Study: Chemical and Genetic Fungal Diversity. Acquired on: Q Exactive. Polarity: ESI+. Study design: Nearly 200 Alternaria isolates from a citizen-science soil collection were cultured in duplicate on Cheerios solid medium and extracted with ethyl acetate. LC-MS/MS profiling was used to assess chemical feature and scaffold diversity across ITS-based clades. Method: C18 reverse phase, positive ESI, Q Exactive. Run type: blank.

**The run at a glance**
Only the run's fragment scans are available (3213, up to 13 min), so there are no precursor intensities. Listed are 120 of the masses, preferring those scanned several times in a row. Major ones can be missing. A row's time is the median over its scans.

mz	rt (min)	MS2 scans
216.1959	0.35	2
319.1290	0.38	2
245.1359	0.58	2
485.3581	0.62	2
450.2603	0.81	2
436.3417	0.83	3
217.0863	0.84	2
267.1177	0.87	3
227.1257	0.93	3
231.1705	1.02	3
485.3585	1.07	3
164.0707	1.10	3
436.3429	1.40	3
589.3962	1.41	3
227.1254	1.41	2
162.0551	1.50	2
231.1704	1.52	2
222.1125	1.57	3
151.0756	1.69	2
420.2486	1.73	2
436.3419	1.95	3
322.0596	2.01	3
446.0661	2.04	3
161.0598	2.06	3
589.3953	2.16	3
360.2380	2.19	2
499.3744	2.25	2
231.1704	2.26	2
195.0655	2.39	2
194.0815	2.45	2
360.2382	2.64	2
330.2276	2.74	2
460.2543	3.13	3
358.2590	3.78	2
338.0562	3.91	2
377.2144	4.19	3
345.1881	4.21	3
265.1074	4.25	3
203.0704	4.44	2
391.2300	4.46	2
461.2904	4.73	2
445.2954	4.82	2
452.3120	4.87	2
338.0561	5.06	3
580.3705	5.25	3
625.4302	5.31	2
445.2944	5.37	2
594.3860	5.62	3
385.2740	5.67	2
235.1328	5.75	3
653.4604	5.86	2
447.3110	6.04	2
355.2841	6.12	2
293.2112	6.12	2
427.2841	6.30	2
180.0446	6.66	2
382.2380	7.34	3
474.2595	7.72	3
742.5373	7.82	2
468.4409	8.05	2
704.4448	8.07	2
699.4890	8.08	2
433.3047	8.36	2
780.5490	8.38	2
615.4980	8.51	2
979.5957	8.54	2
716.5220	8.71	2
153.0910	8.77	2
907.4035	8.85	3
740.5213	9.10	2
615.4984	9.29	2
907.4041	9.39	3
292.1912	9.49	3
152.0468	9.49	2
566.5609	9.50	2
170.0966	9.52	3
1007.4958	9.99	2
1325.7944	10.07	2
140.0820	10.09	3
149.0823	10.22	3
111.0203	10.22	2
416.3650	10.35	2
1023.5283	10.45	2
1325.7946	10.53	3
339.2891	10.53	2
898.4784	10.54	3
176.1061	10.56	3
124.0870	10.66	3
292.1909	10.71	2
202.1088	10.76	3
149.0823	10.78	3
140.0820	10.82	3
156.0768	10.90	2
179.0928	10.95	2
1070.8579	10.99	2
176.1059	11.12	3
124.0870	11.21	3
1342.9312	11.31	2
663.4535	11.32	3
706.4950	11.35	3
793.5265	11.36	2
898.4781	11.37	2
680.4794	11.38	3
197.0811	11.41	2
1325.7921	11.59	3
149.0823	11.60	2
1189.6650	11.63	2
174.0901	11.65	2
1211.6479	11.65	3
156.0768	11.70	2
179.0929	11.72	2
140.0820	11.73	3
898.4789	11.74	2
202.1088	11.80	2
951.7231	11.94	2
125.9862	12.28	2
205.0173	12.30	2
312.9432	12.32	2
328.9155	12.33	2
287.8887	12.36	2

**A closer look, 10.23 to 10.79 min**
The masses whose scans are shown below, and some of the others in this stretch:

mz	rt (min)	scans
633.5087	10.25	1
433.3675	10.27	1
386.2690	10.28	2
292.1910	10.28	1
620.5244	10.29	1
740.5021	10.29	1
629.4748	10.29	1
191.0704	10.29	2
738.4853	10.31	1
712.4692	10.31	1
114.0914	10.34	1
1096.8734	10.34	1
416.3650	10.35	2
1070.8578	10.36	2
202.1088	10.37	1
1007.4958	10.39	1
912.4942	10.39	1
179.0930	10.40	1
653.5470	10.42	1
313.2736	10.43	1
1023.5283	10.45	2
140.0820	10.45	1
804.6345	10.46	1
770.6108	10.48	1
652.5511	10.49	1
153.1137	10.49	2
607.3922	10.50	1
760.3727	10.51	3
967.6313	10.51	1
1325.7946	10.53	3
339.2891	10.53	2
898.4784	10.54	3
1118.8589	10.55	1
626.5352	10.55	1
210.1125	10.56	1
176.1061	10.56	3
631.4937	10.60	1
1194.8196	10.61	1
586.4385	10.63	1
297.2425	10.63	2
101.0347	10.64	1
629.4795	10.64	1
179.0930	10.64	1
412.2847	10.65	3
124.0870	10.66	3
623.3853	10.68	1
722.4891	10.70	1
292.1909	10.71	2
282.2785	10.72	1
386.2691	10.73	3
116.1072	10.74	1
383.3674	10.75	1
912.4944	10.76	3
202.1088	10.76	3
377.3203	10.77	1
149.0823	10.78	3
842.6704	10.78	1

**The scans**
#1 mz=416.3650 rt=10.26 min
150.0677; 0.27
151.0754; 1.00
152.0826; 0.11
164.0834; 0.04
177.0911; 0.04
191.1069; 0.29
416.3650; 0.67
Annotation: Ranked ion formulas (unconfirmed): C24H51NO2P+ 0.11. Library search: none.

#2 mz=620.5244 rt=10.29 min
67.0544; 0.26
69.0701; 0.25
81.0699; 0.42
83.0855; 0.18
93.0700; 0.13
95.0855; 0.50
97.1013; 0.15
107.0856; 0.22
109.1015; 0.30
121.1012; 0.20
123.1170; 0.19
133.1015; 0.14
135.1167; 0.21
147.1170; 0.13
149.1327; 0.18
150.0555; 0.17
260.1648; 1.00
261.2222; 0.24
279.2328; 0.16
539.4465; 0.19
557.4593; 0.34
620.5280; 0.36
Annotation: Tentative composition C38H70NO5+. This scan alone may not settle the call. Estimated probability 0.79.
Peaks:
  620.5280 precursor
  539.4465 C36H59O3+
  279.2328 C18H31O2+
  261.2222 C18H29O+
  260.1648 C16H22NO2+
  150.0555 C8H8NO2+
  149.1327 C11H17+
  147.1170 C11H15+
  135.1167 C10H15+
  133.1015 C10H13+
  123.1170 C9H15+
  121.1012 C9H13+
  109.1015 C8H13+
  107.0856 C8H11+
  97.1013 C7H13+
  95.0855 C7H11+
  93.0700 C7H9+
  83.0855 C6H11+
  81.0699 C6H9+
  69.0701 C5H9+
  67.0544 C5H7+

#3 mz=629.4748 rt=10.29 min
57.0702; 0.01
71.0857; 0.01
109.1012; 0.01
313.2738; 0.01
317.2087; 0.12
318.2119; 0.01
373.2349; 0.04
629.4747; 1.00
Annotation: Tentative composition C37H66NaO6+.
Peaks:
  629.4747 precursor
  373.2349 C21H34NaO4+
  317.2087 C18H30NaO3+
  313.2738 C19H37O3+
  109.1012 C8H13+
  71.0857 C5H11+
  57.0702 C4H9+

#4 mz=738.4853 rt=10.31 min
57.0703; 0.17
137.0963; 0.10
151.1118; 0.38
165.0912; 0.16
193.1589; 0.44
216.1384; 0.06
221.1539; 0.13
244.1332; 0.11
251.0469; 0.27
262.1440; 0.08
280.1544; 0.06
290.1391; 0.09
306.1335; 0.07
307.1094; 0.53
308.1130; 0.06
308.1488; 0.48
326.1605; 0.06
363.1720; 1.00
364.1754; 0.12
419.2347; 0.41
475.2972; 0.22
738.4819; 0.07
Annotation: By mass alone: 165.0912 C10H13O2+, 151.1118 C10H15O+, 137.0963 C9H13O+, 57.0703 C4H9+. Ranked ion formulas (unconfirmed): C44H69NO6P+ 0.20. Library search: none.

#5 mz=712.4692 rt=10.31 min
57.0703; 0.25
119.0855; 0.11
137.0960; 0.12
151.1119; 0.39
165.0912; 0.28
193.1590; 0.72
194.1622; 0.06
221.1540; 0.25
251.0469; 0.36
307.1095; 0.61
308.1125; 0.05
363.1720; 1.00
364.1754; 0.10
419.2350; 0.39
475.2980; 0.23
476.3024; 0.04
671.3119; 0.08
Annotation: By mass alone: 165.0912 C10H13O2+, 151.1119 C10H15O+, 137.0960 C9H13O+, 119.0855 C9H11+, 57.0703 C4H9+. Ranked ion formulas (unconfirmed): C42H67NO6P+ 0.16. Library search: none.

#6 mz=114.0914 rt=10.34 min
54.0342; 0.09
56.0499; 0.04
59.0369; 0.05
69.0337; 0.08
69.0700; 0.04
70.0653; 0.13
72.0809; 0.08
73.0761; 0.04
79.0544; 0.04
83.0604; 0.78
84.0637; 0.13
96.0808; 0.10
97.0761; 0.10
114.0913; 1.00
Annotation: C6H12NO+; most likely C6H11NO as [M+H]+. No structure assigned.

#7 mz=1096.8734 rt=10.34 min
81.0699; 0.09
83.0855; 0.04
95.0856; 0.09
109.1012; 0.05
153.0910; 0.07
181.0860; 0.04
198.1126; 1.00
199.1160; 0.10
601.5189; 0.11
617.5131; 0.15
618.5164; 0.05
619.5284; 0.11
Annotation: By mass alone: 109.1012 C8H13+, 95.0856 C7H11+, 81.0699 C6H9+. No confident formula. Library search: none.

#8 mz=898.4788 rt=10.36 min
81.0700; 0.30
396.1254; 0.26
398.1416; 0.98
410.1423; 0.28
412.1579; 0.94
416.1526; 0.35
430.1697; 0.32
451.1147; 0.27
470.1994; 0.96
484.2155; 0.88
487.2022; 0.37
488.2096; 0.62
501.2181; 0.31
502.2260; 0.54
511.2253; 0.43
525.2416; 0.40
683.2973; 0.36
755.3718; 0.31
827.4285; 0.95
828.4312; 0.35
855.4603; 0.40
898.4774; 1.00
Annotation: By mass alone: 81.0700 C6H9+. No confident formula. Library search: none.

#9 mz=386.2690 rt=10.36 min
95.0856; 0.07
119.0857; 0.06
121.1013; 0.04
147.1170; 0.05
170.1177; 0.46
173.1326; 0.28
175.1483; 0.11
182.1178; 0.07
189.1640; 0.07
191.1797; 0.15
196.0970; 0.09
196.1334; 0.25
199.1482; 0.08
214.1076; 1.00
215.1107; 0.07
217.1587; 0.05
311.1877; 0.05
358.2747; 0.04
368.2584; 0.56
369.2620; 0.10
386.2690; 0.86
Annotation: C24H36NO3+; most likely C24H35NO3 as [M+H]+. No structure assigned. Estimated probability 0.92.
Peaks:
  386.2690 precursor
  368.2584 C24H34NO2+ loss of H2O
  358.2747 C23H36NO2+ loss of CO
  217.1587 C15H21O+
  199.1482 C15H19+
  196.1334 C11H18NO2+
  196.0970 C10H14NO3+
  191.1797 C14H23+
  189.1640 C14H21+
  182.1178 C10H16NO2+
  175.1483 C13H19+
  173.1326 C13H17+
  170.1177 C9H16NO2+
  147.1170 C11H15+
  121.1013 C9H13+
  119.0857 C9H11+
  95.0856 C7H11+

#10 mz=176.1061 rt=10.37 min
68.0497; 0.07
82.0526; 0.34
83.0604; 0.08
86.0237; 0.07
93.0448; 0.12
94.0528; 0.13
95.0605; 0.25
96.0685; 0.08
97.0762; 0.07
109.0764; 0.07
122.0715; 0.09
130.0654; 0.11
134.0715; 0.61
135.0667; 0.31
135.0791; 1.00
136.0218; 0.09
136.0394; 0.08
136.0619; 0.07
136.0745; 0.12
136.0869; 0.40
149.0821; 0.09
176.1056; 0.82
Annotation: Mass differences fit C2H6O to 130.0654. By mass alone: 149.0821 C7H9N4+, 136.0869 C7H10N3+, 135.0667 C6H7N4+, 134.0715 C7H8N3+, 130.0654 C9H8N+, 122.0715 C6H8N3+, 109.0764 C6H9N2+, 68.0497 C4H6N+. No confident formula. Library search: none.

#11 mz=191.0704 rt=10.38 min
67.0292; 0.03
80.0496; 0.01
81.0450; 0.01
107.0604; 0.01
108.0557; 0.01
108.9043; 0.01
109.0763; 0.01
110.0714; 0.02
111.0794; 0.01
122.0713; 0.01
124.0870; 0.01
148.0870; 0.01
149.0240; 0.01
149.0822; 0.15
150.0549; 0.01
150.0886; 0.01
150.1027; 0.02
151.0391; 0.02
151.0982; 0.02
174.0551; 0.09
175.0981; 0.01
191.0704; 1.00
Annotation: Tentative composition C11H11O3+. Another ion of the same compound would help confirm this.

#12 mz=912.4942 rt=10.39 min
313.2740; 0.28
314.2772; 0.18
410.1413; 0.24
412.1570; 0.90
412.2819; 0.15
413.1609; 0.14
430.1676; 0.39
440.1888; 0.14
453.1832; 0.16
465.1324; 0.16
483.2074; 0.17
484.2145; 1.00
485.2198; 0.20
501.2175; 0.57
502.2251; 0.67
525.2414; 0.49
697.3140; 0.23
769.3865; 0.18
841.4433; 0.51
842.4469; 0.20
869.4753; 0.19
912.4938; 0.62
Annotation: No confident formula. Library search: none.

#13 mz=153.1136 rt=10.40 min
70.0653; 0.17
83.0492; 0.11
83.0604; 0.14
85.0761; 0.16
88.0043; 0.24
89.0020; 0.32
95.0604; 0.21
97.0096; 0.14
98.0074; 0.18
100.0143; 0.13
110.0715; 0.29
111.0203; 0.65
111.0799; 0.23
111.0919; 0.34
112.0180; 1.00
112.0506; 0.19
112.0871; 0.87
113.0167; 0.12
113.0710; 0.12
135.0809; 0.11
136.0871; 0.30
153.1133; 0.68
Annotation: Composition C7H13N4+; not identified further.

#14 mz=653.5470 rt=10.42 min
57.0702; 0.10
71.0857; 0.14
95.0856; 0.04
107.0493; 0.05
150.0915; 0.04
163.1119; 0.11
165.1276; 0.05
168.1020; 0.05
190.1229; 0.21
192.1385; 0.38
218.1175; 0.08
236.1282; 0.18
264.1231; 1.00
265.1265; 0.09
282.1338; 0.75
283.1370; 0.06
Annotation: Tentative composition C38H73N2O6+. This spectrum alone may not be enough to confirm it. Estimated probability 0.61.
Peaks:
  282.1338 C14H20NO5+
  264.1231 C14H18NO4+
  236.1282 C13H18NO3+
  218.1175 C13H16NO2+
  192.1385 C12H18NO+
  190.1229 C12H16NO+
  168.1020 C9H14NO2+
  165.1276 C11H17O+
  163.1119 C11H15O+
  150.0915 C9H12NO+
  107.0493 C7H7O+
  95.0856 C7H11+
  71.0857 C5H11+
  57.0702 C4H9+

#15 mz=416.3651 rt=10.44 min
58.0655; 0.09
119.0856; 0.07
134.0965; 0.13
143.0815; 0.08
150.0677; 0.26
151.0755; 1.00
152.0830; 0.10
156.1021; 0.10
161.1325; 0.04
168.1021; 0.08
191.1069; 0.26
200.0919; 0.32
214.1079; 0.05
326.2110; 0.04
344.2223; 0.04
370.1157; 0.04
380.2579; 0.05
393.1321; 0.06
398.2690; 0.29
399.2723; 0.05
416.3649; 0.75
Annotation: By mass alone: 168.1021 C9H14NO2+, 156.1021 C8H14NO2+, 151.0755 C9H11O2+, 143.0815 C6H11N2O2+, 134.0965 C9H12N+, 119.0856 C9H11+, 58.0655 C3H8N+. No confident formula. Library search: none.

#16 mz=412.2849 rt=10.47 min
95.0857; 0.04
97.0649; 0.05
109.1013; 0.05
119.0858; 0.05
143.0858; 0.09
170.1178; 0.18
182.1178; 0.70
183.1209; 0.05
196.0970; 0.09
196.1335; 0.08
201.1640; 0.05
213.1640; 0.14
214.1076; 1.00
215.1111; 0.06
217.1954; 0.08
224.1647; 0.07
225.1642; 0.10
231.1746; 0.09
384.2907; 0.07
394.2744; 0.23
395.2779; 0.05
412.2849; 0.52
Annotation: Composition C26H38NO3+; not identified further. Estimated probability 0.99. Class: Prenol lipids.
Peaks:
  412.2849 precursor
  394.2744 C26H36NO2+ loss of H2O
  384.2907 C25H38NO2+ loss of CO
  231.1746 C16H23O+
  225.1642 C17H21+
  224.1647 C13H22NO2+
  217.1954 C16H25+
  213.1640 C16H21+
  201.1640 C15H21+
  196.1335 C11H18NO2+
  196.0970 C10H14NO3+
  182.1178 C10H16NO2+
  170.1178 C9H16NO2+
  143.0858 C11H11+
  119.0858 C9H11+
  109.1013 C8H13+
  97.0649 C6H9O+
  95.0857 C7H11+

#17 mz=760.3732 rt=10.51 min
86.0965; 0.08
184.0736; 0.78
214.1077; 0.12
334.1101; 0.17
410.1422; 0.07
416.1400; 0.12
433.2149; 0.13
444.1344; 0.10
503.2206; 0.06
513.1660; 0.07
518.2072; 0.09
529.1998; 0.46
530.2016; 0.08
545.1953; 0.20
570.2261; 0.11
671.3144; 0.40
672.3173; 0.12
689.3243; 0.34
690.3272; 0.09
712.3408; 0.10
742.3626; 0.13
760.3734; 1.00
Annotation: Mass differences fit H2O to 742.3626. By mass alone: 86.0965 C5H12N+. No confident formula. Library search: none.

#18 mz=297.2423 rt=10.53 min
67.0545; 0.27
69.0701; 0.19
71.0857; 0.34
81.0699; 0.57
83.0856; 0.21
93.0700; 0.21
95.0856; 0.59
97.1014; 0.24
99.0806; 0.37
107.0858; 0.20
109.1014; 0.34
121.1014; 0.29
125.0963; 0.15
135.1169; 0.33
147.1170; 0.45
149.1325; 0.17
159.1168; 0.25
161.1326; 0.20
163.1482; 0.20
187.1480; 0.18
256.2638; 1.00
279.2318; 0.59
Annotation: Composition C18H33O3+; not identified further. Estimated probability 1.00.
Peaks:
  279.2318 C18H31O2+ loss of H2O
  163.1482 C12H19+
  161.1326 C12H17+
  159.1168 C12H15+
  149.1325 C11H17+
  147.1170 C11H15+
  135.1169 C10H15+
  125.0963 C8H13O+
  121.1014 C9H13+
  109.1014 C8H13+
  107.0858 C8H11+
  99.0806 C6H11O+
  97.1014 C7H13+
  95.0856 C7H11+
  93.0700 C7H9+
  83.0856 C6H11+
  81.0699 C6H9+
  71.0857 C5H11+
  69.0701 C5H9+
  67.0545 C5H7+

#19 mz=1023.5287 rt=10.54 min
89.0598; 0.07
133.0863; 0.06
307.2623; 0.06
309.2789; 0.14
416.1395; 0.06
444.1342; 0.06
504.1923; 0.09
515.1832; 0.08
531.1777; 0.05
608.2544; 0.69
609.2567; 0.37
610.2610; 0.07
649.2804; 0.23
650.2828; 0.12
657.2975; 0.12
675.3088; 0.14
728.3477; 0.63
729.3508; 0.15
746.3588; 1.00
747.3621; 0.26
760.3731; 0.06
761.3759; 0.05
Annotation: By mass alone: 133.0863 C6H13O3+, 89.0598 C4H9O2+. No confident formula. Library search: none.

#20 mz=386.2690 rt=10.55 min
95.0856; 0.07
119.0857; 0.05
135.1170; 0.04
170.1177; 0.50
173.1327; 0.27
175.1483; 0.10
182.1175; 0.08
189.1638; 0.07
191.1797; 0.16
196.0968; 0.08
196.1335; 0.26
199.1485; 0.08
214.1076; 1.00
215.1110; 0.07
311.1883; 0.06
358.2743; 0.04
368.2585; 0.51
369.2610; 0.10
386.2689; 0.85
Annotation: C24H36NO3+; most likely C24H35NO3 as [M+H]+. No structure assigned. Estimated probability 0.92.
Peaks:
  386.2689 precursor
  368.2585 C24H34NO2+ loss of H2O
  358.2743 C23H36NO2+ loss of CO
  199.1485 C15H19+
  196.1335 C11H18NO2+
  196.0968 C10H14NO3+
  191.1797 C14H23+
  189.1638 C14H21+
  182.1175 C10H16NO2+
  175.1483 C13H19+
  173.1327 C13H17+
  170.1177 C9H16NO2+
  135.1170 C10H15+
  119.0857 C9H11+
  95.0856 C7H11+

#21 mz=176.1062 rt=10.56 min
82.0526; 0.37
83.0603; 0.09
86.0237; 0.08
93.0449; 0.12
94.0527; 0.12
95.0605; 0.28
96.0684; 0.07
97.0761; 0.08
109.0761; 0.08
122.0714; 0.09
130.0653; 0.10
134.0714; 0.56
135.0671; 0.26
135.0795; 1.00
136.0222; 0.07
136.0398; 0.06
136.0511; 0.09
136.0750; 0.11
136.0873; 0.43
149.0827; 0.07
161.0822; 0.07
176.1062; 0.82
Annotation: By mass alone: 161.0822 C8H9N4+, 136.0873 C7H10N3+, 135.0671 C6H7N4+, 134.0714 C7H8N3+, 130.0653 C9H8N+, 122.0714 C6H8N3+, 109.0761 C6H9N2+. No confident formula. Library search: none.

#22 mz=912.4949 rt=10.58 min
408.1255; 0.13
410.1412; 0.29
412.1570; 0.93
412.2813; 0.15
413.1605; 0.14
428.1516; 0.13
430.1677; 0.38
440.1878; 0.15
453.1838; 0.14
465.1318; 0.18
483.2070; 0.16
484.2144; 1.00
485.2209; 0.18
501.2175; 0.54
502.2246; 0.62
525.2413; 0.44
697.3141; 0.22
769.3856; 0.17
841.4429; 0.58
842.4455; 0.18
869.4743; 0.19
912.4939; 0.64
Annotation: No confident formula. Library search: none.

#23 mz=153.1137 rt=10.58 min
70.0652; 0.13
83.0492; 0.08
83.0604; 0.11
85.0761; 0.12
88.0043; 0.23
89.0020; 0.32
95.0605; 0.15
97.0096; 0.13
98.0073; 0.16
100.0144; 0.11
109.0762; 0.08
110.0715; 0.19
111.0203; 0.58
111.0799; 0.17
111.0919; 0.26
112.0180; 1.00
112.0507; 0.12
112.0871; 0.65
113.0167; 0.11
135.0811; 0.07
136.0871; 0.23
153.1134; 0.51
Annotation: Composition C7H13N4+; not identified further.

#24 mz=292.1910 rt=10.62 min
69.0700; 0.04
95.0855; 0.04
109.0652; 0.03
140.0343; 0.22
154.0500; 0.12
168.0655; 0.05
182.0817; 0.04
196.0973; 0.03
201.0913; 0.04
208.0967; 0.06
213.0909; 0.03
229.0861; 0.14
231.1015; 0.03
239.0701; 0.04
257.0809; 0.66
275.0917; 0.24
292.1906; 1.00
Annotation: C17H26NO3+; most likely C17H25NO3 as [M+H]+. No structure assigned.

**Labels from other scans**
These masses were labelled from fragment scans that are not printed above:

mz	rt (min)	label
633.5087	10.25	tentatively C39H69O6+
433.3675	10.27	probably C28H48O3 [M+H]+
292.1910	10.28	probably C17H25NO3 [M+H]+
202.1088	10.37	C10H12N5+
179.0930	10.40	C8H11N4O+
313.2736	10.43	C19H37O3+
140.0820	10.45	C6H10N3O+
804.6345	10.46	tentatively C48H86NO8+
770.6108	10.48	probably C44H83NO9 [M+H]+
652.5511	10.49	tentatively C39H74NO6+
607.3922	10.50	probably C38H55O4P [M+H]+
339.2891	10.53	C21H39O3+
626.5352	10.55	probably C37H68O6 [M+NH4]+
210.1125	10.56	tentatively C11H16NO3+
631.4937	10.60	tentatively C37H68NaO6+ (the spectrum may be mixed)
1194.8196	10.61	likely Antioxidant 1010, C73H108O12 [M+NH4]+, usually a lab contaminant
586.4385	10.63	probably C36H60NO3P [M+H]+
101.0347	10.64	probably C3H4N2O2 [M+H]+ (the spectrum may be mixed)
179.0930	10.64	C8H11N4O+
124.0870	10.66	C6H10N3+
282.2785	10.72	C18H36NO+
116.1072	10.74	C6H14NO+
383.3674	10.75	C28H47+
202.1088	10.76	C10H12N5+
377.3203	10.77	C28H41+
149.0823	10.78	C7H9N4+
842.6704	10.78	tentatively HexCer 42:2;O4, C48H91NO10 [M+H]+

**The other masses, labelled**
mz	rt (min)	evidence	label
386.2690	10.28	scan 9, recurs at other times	probably C24H35NO3 [M+H]+ (perhaps background, or a peak's tail)
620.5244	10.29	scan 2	tentatively C38H70NO5+
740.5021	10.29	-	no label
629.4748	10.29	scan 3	tentatively C37H66NaO6+
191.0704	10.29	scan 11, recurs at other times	tentatively C11H11O3+ (perhaps background, or a peak's tail)
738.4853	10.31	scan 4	no label
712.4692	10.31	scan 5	no label
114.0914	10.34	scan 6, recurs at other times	probably C6H11NO [M+H]+ (perhaps background, or a peak's tail)
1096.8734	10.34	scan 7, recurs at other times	no label (perhaps background, or a peak's tail)
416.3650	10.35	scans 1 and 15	no label
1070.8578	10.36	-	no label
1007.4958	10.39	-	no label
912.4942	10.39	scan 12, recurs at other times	no label (perhaps background, or a peak's tail)
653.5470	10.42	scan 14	tentatively C38H73N2O6+
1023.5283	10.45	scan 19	no label
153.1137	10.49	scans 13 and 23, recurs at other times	probably C7H13N4+ (perhaps background, or a peak's tail)
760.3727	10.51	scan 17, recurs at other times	no label (perhaps background, or a peak's tail)
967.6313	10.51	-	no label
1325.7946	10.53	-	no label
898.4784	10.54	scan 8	no label
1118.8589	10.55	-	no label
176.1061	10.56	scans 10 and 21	no label
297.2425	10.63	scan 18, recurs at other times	C18H33O3+ (perhaps background, or a peak's tail)
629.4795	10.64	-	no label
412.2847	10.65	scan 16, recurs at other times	C26H38NO3+ (perhaps background, or a peak's tail)
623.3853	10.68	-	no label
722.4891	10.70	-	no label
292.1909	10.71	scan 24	probably C17H25NO3 [M+H]+
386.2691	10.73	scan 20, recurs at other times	probably C24H35NO3 [M+H]+ (perhaps background, or a peak's tail)
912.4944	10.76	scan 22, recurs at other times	no label (perhaps background, or a peak's tail)